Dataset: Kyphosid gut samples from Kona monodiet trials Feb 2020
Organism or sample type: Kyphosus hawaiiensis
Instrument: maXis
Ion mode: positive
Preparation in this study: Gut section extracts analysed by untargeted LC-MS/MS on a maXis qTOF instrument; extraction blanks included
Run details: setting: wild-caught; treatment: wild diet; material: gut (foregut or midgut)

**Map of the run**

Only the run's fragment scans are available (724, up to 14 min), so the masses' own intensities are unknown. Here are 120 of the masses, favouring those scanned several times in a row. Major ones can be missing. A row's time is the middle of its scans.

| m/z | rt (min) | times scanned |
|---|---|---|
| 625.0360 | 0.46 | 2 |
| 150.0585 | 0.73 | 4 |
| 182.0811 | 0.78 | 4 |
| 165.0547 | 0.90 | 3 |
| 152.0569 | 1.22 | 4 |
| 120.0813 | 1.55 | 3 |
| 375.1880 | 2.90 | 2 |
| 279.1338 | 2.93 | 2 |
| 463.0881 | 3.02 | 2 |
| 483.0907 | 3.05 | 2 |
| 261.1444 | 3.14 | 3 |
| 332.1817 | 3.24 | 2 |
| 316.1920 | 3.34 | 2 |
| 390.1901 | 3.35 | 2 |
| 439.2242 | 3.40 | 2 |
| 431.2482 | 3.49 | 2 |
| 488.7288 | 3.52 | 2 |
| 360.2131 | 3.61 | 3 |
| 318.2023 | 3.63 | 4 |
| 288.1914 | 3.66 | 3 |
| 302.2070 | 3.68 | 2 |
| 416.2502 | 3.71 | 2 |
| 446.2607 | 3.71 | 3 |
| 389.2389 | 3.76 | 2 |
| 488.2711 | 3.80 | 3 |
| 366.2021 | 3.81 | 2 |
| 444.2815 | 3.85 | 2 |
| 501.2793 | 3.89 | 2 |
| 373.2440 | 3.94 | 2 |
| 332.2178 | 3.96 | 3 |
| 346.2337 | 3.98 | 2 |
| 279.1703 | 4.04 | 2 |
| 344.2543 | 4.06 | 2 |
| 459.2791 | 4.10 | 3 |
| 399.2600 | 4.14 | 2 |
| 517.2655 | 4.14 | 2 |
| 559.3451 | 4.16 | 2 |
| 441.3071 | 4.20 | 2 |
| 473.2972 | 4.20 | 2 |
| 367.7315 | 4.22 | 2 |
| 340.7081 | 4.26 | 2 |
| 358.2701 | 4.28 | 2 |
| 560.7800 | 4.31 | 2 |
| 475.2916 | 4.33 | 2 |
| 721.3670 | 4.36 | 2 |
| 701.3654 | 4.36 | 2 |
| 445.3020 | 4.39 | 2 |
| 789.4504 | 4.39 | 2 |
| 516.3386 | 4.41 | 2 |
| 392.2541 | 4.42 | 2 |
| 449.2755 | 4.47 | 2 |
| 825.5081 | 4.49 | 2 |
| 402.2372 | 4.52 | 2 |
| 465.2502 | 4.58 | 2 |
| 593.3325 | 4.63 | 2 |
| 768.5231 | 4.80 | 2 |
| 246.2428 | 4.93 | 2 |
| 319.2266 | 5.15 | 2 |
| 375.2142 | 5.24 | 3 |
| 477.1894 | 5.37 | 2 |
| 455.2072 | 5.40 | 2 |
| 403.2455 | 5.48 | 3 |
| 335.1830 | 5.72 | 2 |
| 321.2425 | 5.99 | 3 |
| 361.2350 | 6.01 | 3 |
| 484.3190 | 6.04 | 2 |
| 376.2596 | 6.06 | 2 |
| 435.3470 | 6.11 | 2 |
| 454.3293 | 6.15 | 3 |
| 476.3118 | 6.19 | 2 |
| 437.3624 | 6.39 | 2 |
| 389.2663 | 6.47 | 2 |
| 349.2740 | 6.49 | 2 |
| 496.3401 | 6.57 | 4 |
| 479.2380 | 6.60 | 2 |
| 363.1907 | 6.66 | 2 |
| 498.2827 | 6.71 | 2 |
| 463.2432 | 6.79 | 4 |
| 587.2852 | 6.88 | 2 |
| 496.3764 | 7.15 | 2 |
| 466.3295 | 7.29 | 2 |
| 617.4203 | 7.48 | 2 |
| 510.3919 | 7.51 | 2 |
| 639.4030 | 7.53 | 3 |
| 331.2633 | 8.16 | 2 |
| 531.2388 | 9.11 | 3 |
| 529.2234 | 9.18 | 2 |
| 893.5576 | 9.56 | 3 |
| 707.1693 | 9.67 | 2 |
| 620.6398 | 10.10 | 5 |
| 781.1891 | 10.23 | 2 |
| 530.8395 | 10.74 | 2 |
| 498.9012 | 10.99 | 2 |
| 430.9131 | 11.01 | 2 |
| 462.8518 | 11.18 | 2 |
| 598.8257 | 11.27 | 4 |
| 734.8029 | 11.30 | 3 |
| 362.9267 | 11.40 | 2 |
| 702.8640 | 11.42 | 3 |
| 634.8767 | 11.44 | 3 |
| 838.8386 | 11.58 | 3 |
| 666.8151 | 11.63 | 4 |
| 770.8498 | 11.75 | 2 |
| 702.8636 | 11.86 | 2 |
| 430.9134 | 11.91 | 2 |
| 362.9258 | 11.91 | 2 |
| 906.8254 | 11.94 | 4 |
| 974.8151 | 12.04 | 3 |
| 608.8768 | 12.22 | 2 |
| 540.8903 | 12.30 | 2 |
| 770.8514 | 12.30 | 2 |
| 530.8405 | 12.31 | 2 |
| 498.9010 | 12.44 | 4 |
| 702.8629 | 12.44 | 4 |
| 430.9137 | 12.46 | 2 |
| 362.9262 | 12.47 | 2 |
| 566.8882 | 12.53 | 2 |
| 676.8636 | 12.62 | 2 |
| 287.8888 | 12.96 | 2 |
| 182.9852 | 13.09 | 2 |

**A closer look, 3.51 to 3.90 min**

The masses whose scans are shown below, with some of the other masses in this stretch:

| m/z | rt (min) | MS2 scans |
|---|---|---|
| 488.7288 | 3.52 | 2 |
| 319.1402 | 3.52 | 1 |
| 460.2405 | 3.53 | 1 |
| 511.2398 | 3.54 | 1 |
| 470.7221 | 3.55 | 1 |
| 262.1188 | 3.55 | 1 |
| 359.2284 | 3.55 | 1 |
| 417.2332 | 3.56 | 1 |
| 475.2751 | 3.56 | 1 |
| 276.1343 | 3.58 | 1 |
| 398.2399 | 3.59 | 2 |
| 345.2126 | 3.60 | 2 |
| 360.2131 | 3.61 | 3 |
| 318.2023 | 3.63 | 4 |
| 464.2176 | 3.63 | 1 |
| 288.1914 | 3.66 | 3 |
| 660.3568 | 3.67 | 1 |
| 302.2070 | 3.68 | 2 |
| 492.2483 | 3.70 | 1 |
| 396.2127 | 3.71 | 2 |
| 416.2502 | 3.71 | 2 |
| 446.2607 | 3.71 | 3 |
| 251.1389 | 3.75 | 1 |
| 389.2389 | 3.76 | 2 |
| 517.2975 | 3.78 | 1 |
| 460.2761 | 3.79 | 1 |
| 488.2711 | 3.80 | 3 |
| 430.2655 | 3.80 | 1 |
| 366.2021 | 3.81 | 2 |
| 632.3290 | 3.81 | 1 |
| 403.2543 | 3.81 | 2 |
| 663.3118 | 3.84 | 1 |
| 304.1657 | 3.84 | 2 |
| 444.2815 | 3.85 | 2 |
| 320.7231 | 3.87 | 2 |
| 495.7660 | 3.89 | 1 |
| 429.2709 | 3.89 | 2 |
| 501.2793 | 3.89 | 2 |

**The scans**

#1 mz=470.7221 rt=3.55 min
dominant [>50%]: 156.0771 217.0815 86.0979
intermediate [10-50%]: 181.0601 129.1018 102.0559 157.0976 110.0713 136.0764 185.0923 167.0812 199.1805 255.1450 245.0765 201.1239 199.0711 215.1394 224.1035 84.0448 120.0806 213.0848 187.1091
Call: Low-mass fragments fit 157.0976 C7H13N2O2+, 156.0771 C6H10N3O2+, 136.0764 C8H10NO+, 110.0713 C5H8N3+, 84.0448 C4H6NO+. Commonly read as 136.0764 (tyrosine immonium), 110.0713 (histidine immonium), 84.0448 (glutamate or glutamine fragment), though other structures fit.

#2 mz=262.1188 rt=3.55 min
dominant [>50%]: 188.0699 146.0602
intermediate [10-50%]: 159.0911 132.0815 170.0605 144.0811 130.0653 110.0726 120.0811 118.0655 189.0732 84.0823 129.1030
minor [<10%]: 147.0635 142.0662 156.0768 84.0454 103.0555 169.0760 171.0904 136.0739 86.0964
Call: Ion formula C13H16N3O3+; adduct and structure open. Estimated probability 1.00. Class: Carboxylic acids and derivatives.
Fragment ions:
- 170.0605 C11H8NO+ (loss of C2H8N2O2)
- 169.0760 C11H9N2+ (loss of C2H7NO3)
- 156.0768 C6H10N3O2+
- 146.0602 C9H8NO+
- 144.0811 C10H10N+
- 142.0662 C10H8N+
- 132.0815 C9H10N+
- 130.0653 C9H8N+
- 120.0811 C8H10N+
- 118.0655 C8H8N+
- 103.0555 C8H7+
- 86.0964 C5H12N+
- 84.0454 C4H6NO+

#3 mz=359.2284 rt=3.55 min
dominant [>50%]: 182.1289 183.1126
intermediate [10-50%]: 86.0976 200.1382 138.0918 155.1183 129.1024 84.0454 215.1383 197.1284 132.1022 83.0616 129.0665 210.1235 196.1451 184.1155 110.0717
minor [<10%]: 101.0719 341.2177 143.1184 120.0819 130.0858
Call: [M+H]+ of C16H30N4O5; a weak lead is Gln-Val-Leu, CC(C)CC(NC(=O)C(NC(=O)C(N)CCC(N)=O)C(C)C)C(=O)O or something close to it. Estimated probability 0.52.
Fragment ions:
- 210.1235 C10H16N3O2+
- 197.1284 C10H17N2O2+
- 196.1451 C10H18N3O+
- 183.1126 C9H15N2O2+
- 182.1289 C9H16N3O+
- 155.1183 C8H15N2O+
- 143.1184 C7H15N2O+
- 138.0918 C8H12NO+
- 132.1022 C6H14NO2+
- 130.0858 C6H12NO2+
- 129.1024 C6H13N2O+
- 129.0665 C5H9N2O2+
- 120.0819 C8H10N+
- 110.0717 C5H8N3+
- 101.0719 C4H9N2O+
- 86.0976 C5H12N+
- 84.0454 C4H6NO+
- 83.0616 C4H7N2+
Chance of each structure for C16H30N4O5 [M+H]+:
- 37% Gln-Val-Leu, CC(C)CC(NC(=O)C(NC(=O)C(N)CCC(N)=O)C(C)C)C(=O)O
- 11% Gln-Val-Ile, CCC(C)C(NC(=O)C(NC(=O)C(N)CCC(N)=O)C(C)C)C(=O)O
- 52% none of these

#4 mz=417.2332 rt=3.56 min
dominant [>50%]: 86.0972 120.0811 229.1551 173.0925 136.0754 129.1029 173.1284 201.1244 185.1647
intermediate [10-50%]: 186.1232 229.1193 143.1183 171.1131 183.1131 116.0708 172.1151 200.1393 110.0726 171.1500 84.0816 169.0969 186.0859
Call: Tentative composition C18H33N4O7+. The call may need more than this one scan. Estimated probability 0.52.
Fragment ions:
- 229.1551 C11H21N2O3+
- 229.1193 C10H17N2O4+
- 201.1244 C9H17N2O3+
- 200.1393 C9H18N3O2+
- 185.1647 C10H21N2O+
- 183.1131 C9H15N2O2+
- 173.1284 C8H17N2O2+
- 173.0925 C7H13N2O3+
- 171.1500 C9H19N2O+
- 171.1131 C8H15N2O2+
- 169.0969 C8H13N2O2+
- 143.1183 C7H15N2O+
- 136.0754 C8H10NO+
- 129.1029 C6H13N2O+
- 120.0811 C8H10N+
- 116.0708 C5H10NO2+
- 86.0972 C5H12N+
- 84.0816 C5H10N+

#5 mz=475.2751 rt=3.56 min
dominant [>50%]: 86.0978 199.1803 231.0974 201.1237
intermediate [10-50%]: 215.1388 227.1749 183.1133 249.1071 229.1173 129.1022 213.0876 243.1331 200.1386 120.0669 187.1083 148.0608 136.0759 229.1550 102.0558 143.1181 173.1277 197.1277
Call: Tentative composition C21H39N4O8+. A better scan would help confirm this. Estimated probability 0.64.
Fragment ions:
- 231.0974 C9H15N2O5+
- 229.1550 C11H21N2O3+
- 215.1388 C10H19N2O3+
- 213.0876 C9H13N2O4+
- 201.1237 C9H17N2O3+
- 199.1803 C11H23N2O+
- 187.1083 C8H15N2O3+
- 183.1133 C9H15N2O2+
- 148.0608 C5H10NO4+
- 143.1181 C7H15N2O+
- 136.0759 C8H10NO+
- 129.1022 C6H13N2O+
- 102.0558 C4H8NO2+
Chance of each structure for C21H38N4O8 [M+H]+:
- 8% CCC(C)C(N)C(=O)NC(CC(C)C)C(=O)NC(C(=O)NC(CCC(=O)O)C(=O)O)C(C)O
- 4% CCC(C)C(N)C(=O)NC(C(=O)NC(C(=O)NC(CCC(=O)O)C(=O)O)C(C)O)C(C)CC (in silico)
- 88% none of these

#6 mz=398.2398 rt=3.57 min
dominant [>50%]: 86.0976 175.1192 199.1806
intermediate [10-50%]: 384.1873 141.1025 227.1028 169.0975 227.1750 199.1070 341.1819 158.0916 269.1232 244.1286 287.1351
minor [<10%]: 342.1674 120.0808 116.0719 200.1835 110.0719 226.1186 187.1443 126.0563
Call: Low-mass fragments fit 169.0975 C8H13N2O2+, 141.1025 C7H13N2O+, 120.0808 C8H10N+, 110.0719 C5H8N3+.

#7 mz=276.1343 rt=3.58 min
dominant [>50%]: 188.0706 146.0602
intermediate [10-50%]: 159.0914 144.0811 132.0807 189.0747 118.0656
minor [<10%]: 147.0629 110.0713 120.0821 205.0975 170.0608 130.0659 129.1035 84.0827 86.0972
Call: Likely Alanyl-tryptophan, CC(N)C(=O)NC(Cc1c[nH]c2ccccc12)C(=O)O or a close isomer (C14H17N3O3, [M+H]+). Estimated probability 0.70. Class: Carboxylic acids and derivatives.
Fragment ions:
- 205.0975 C11H13N2O2+ (loss of C3H5NO)
- 188.0706 C11H10NO2+ (loss of C3H8N2O)
- 170.0608 C11H8NO+
- 159.0914 C10H11N2+
- 146.0602 C9H8NO+
- 144.0811 C10H10N+
- 132.0807 C9H10N+
- 130.0659 C9H8N+
- 129.1035 C6H13N2O+
- 120.0821 C8H10N+
- 118.0656 C8H8N+
- 110.0713 C5H8N3+
- 86.0972 C5H12N+

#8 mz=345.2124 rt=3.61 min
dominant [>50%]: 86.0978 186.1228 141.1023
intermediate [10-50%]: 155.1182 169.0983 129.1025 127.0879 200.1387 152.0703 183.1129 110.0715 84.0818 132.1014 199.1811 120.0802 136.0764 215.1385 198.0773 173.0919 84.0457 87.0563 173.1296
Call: C15H29N4O5+; most likely C15H28N4O5 as [M+H]+. No structure assigned. Estimated probability 0.94.
Fragment ions:
- 199.1811 C11H23N2O+
- 198.0773 C9H12NO4+
- 183.1129 C9H15N2O2+
- 173.1296 C8H17N2O2+
- 173.0919 C7H13N2O3+
- 169.0983 C8H13N2O2+
- 155.1182 C8H15N2O+
- 152.0703 C8H10NO2+
- 141.1023 C7H13N2O+
- 136.0764 C8H10NO+
- 132.1014 C6H14NO2+
- 129.1025 C6H13N2O+
- 127.0879 C6H11N2O+
- 120.0802 C8H10N+
- 110.0715 C5H8N3+
- 87.0563 C3H7N2O+
- 84.0818 C5H10N+
Chance of each structure for C15H28N4O5 [M+H]+:
- 19% Asn-Val-Leu, CC(C)CC(NC(=O)C(NC(=O)C(N)CC(N)=O)C(C)C)C(=O)O
- 5% Asn-Val-Ile, CCC(C)C(NC(=O)C(NC(=O)C(N)CC(N)=O)C(C)C)C(=O)O
- 76% none of these

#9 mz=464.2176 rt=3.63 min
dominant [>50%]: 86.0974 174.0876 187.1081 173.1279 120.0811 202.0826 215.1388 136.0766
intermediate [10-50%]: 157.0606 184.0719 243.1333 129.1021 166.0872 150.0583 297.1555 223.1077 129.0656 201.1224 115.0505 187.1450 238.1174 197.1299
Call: Low-mass fragments fit 174.0876 C6H12N3O3+, 166.0872 C9H12NO2+, 120.0811 C8H10N+, 115.0505 C4H7N2O2+. Commonly read as 120.0811 (phenylalanine immonium), though other structures fit.

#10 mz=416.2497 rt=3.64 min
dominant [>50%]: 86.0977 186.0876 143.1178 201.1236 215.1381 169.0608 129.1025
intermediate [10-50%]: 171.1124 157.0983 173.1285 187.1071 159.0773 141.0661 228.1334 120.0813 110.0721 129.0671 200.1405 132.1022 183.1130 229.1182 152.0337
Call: Low-mass fragments fit 169.0608 C7H9N2O3+, 159.0773 C6H11N2O3+, 143.1178 C7H15N2O+, 141.0661 C6H9N2O2+, 132.1022 C6H14NO2+, 129.1025 C6H13N2O+, 120.0813 C8H10N+, 110.0721 C5H8N3+. Commonly read as 120.0813 (phenylalanine immonium), 110.0721 (histidine immonium), though other structures fit.

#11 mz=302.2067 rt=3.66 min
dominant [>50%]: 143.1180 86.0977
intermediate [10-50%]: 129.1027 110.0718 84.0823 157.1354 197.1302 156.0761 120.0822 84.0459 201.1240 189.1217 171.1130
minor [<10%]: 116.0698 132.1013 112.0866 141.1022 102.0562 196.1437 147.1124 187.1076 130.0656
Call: Tentative composition C14H28N3O4+. A better scan would help confirm this.

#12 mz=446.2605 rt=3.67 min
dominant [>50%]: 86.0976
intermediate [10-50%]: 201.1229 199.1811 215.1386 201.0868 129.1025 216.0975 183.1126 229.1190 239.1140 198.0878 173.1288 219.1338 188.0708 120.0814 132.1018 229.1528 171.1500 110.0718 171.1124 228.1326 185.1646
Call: C19H36N5O7+; most likely C19H35N5O7 as [M+H]+. No structure assigned. A better scan would help confirm this. Estimated probability 0.88.
Fragment ions:
- 229.1190 C10H17N2O4+
- 219.1338 C9H19N2O4+
- 201.0868 C8H13N2O4+
- 199.1811 C11H23N2O+
- 198.0878 C8H12N3O3+
- 188.0708 C11H10NO2+
- 185.1646 C10H21N2O+
- 183.1126 C9H15N2O2+
- 173.1288 C8H17N2O2+
- 171.1500 C9H19N2O+
- 132.1018 C6H14NO2+
- 129.1025 C6H13N2O+
- 120.0814 C8H10N+
- 110.0718 C5H8N3+
- 86.0976 C5H12N+
Chance of each structure for C19H35N5O7 [M+H]+:
- 7% CC(C)CC(NC(=O)C(NC(=O)C(NC(=O)C(N)CC(N)=O)C(C)O)C(C)C)C(=O)O (in silico)
- 4% CCC(C)C(NC(=O)C(NC(=O)C(NC(=O)C(N)CC(N)=O)C(C)O)C(C)C)C(=O)O (in silico)
- 89% none of these

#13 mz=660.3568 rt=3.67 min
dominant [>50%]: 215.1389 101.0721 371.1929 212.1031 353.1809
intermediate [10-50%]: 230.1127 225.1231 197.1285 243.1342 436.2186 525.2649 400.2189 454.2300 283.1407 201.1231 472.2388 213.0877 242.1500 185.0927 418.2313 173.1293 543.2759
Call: Low-mass fragments fit 173.1293 C8H17N2O2+.

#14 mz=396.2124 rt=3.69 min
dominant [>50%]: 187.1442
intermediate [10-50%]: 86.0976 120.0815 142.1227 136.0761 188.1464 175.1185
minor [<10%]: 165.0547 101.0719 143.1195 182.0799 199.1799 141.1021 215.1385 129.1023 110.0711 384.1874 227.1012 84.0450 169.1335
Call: C19H30N3O6+; most likely C19H29N3O6 as [M+H]+. No structure assigned. Estimated probability 0.95. Class: Polypeptides.
Fragment ions:
- 187.1442 C9H19N2O2+
- 169.1335 C9H17N2O+
- 165.0547 C9H9O3+
- 142.1227 C8H16NO+
- 141.1021 C7H13N2O+
- 136.0761 C8H10NO+
- 129.1023 C6H13N2O+
- 120.0815 C8H10N+
- 110.0711 C5H8N3+
- 101.0719 C4H9N2O+
- 86.0976 C5H12N+
- 84.0450 C4H6NO+
Chance of each structure for C19H29N3O6 [M+H]+:
- 8% Thr-Ile-Tyr, CCC(C)C(NC(=O)C(N)C(C)O)C(=O)NC(Cc1ccc(O)cc1)C(=O)O
- 7% Thr-Leu-Tyr, CC(C)CC(NC(=O)C(N)C(C)O)C(=O)NC(Cc1ccc(O)cc1)C(=O)O
- 85% none of these

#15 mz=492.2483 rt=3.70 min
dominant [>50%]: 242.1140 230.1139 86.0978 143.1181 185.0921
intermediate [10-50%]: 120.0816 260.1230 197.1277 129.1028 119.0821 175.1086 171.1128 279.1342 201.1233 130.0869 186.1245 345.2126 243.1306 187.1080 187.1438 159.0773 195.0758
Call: Low-mass fragments fit 159.0773 C6H11N2O3+, 143.1181 C7H15N2O+, 130.0869 C6H12NO2+, 129.1028 C6H13N2O+, 120.0816 C8H10N+, 119.0821 C4H11N2O2+. Commonly read as 120.0816 (phenylalanine immonium), though other structures fit.

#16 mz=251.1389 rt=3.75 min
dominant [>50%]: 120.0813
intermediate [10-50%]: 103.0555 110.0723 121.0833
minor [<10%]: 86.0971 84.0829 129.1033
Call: [M+H]+ of C13H18N2O3; a weak lead is 2-[[(2S)-2-aminobutanoyl]amino]-3-phenylpropanoic acid, CCC(N)C(=O)NC(Cc1ccccc1)C(=O)O or something close to it. Estimated probability 0.51. Class: Carboxylic acids and derivatives.
Fragment ions:
- 129.1033 C6H13N2O+
- 120.0813 C8H10N+
- 103.0555 C8H7+
- 86.0971 C5H12N+

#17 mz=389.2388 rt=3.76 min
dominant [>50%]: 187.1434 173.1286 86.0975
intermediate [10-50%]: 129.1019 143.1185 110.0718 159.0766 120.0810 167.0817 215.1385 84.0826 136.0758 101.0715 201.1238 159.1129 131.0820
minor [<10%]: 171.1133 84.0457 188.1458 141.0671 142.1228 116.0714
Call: C17H33N4O6+; most likely C17H32N4O6 as [M+H]+. No structure assigned. Estimated probability 0.93.
Fragment ions:
- 201.1238 C9H17N2O3+
- 173.1286 C8H17N2O2+
- 171.1133 C8H15N2O2+
- 167.0817 C8H11N2O2+
- 159.1129 C7H15N2O2+
- 159.0766 C6H11N2O3+
- 143.1185 C7H15N2O+
- 142.1228 C8H16NO+
- 141.0671 C6H9N2O2+
- 136.0758 C8H10NO+
- 131.0820 C5H11N2O2+
- 129.1019 C6H13N2O+
- 120.0810 C8H10N+
- 116.0714 C5H10NO2+
- 110.0718 C5H8N3+
- 101.0715 C4H9N2O+
- 86.0975 C5H12N+

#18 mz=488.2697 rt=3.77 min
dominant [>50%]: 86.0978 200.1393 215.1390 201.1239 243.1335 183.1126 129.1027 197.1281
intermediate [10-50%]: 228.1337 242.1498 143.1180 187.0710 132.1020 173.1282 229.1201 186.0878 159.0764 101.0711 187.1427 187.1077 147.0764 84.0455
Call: Low-mass fragments fit 159.0764 C6H11N2O3+, 147.0764 C5H11N2O3+, 143.1180 C7H15N2O+, 132.1020 C6H14NO2+, 129.1027 C6H13N2O+, 101.0711 C4H9N2O+.

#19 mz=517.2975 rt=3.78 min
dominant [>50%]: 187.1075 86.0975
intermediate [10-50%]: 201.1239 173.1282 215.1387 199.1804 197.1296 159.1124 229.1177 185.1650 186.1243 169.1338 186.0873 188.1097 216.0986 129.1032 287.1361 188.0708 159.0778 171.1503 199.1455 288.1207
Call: C22H41N6O8+; most likely C22H40N6O8 as [M+H]+. No structure assigned. A better scan would help confirm this. Estimated probability 0.77.
Fragment ions:
- 288.1207 C11H18N3O6+
- 287.1361 C11H19N4O5+
- 229.1177 C8H15N5O3+•
- 216.0986 C8H14N3O4+
- 201.1239 C9H17N2O3+
- 199.1804 C11H23N2O+
- 199.1455 C10H19N2O2+
- 197.1296 C10H17N2O2+
- 188.0708 C11H10NO2+
- 187.1075 C8H15N2O3+
- 186.1243 C8H16N3O2+
- 186.0873 C7H12N3O3+
- 185.1650 C10H21N2O+
- 173.1282 C8H17N2O2+
- 171.1503 C9H19N2O+
- 169.1338 C9H17N2O+
- 159.1124 C7H15N2O2+
- 159.0778 C6H11N2O3+
- 129.1032 C6H13N2O+
- 86.0975 C5H12N+

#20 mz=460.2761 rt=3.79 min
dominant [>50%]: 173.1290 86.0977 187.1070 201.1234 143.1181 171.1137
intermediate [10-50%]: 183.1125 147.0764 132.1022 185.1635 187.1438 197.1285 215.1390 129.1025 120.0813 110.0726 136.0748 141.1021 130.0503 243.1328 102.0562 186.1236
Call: C20H38N5O7+; most likely C20H37N5O7 as [M+H]+. No structure assigned. Estimated probability 0.74.
Fragment ions:
- 243.1328 C9H17N5O3+•
- 215.1390 C10H19N2O3+
- 201.1234 C9H17N2O3+
- 197.1285 C10H17N2O2+
- 187.1438 C9H19N2O2+
- 186.1236 C8H16N3O2+
- 183.1125 C9H15N2O2+
- 173.1290 C8H17N2O2+
- 171.1137 C8H15N2O2+
- 147.0764 C5H11N2O3+
- 143.1181 C7H15N2O+
- 141.1021 C7H13N2O+
- 136.0748 C6H8N4+•
- 132.1022 C6H14NO2+
- 130.0503 C5H8NO3+
- 129.1025 C6H13N2O+
- 120.0813 C8H10N+
- 102.0562 C4H8NO2+

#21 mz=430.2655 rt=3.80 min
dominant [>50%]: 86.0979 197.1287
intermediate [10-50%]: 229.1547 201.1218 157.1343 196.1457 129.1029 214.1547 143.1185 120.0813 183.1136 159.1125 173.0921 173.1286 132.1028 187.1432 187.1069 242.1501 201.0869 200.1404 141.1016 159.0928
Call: Tentative composition C19H36N5O6+. Another ion of the same compound would help confirm this. Estimated probability 0.86.
Fragment ions:
- 242.1501 C11H20N3O3+
- 229.1547 C11H21N2O3+
- 214.1547 C10H20N3O2+
- 201.0869 C8H13N2O4+
- 200.1404 C9H18N3O2+
- 197.1287 C10H17N2O2+
- 196.1457 C10H18N3O+
- 183.1136 C9H15N2O2+
- 173.1286 C8H17N2O2+
- 173.0921 C7H13N2O3+
- 159.1125 C7H15N2O2+
- 159.0928 C10H11N2+
- 157.1343 C8H17N2O+
- 143.1185 C7H15N2O+
- 132.1028 C6H14NO2+
- 129.1029 C6H13N2O+
- 120.0813 C8H10N+

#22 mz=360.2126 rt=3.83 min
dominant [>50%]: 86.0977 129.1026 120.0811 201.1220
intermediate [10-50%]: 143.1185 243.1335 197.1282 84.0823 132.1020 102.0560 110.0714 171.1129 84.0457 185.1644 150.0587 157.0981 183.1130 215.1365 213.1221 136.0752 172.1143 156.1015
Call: C16H30N3O6+; most likely C16H29N3O6 as [M+H]+. No structure assigned. Estimated probability 0.77.
Fragment ions:
- 197.1282 C10H17N2O2+
- 183.1130 C9H15N2O2+
- 171.1129 C8H15N2O2+
- 157.0981 C7H13N2O2+
- 156.1015 C8H14NO2+
- 143.1185 C7H15N2O+
- 136.0752 C8H10NO+
- 132.1020 C6H14NO2+
- 129.1026 C6H13N2O+
- 120.0811 C8H10N+
- 110.0714 C5H8N3+
- 102.0560 C4H8NO2+

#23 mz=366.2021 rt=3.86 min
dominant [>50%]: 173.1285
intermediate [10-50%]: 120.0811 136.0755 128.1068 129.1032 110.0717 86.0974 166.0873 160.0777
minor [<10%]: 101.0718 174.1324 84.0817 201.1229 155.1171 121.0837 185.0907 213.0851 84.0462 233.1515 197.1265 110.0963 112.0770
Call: C18H28N3O5+; most likely C18H27N3O5 as [M+H]+. No structure assigned. Estimated probability 0.92. Class: Polypeptides. A better scan would help confirm this.
Fragment ions:
- 173.1285 C8H17N2O2+
- 166.0873 C9H12NO2+
- 136.0755 C8H10NO+
- 129.1032 C6H13N2O+
- 128.1068 C7H14NO+
- 120.0811 C8H10N+
- 110.0963 C7H12N+
- 110.0717 C5H8N3+
- 101.0718 C4H9N2O+
- 86.0974 C5H12N+
- 84.0817 C5H10N+
Chance of each structure for C18H27N3O5 [M+H]+:
- 19% Leu-Ser-Phe, CC(C)CC(N)C(=O)NC(CO)C(=O)NC(Cc1ccccc1)C(=O)O
- 8% Ile-Ser-Phe, CCC(C)C(N)C(=O)NC(CO)C(=O)NC(Cc1ccccc1)C(=O)O
- 73% none of these

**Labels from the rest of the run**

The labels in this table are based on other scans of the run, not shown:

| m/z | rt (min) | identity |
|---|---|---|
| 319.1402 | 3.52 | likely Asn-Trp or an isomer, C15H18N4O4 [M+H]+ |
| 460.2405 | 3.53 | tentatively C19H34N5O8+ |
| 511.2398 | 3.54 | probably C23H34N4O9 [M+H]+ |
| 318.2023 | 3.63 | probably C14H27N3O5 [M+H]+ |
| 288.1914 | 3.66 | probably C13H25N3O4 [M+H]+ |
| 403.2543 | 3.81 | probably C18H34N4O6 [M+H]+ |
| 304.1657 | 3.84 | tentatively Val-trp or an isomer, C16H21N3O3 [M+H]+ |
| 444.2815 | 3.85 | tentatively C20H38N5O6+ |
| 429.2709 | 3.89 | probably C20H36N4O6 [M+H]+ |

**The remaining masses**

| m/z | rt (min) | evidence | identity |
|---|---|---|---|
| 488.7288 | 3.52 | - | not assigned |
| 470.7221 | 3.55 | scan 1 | not assigned |
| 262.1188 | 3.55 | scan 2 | C13H16N3O3+ |
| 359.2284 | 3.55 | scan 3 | tentatively Gln-Val-Leu or an isomer, C16H30N4O5 [M+H]+ |
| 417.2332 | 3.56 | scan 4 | tentatively C18H33N4O7+ |
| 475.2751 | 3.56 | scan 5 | tentatively C21H39N4O8+ |
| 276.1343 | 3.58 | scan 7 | likely Alanyl-tryptophan or an isomer, C14H17N3O3 [M+H]+ |
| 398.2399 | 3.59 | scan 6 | not assigned |
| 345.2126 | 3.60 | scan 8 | probably C15H28N4O5 [M+H]+ |
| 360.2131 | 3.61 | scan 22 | probably C16H29N3O6 [M+H]+ |
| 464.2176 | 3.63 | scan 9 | not assigned |
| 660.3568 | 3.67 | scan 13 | not assigned |
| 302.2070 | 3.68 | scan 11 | tentatively C14H28N3O4+ |
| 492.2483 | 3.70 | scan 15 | not assigned |
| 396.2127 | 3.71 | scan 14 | probably C19H29N3O6 [M+H]+ |
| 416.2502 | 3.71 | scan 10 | not assigned |
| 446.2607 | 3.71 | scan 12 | probably C19H35N5O7 [M+H]+ |
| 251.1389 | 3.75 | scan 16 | tentatively 2-[[(2S)-2-aminobutanoyl]amino]-3-phenylpropanoic acid or an isomer, C13H18N2O3 [M+H]+ |
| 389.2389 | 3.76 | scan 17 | probably C17H32N4O6 [M+H]+ |
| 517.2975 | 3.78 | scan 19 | probably C22H40N6O8 [M+H]+ |
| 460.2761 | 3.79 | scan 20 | probably C20H37N5O7 [M+H]+ |
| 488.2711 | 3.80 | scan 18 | not assigned |
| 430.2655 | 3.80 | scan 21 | tentatively C19H36N5O6+ |
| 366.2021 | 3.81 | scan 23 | probably C18H27N3O5 [M+H]+ |
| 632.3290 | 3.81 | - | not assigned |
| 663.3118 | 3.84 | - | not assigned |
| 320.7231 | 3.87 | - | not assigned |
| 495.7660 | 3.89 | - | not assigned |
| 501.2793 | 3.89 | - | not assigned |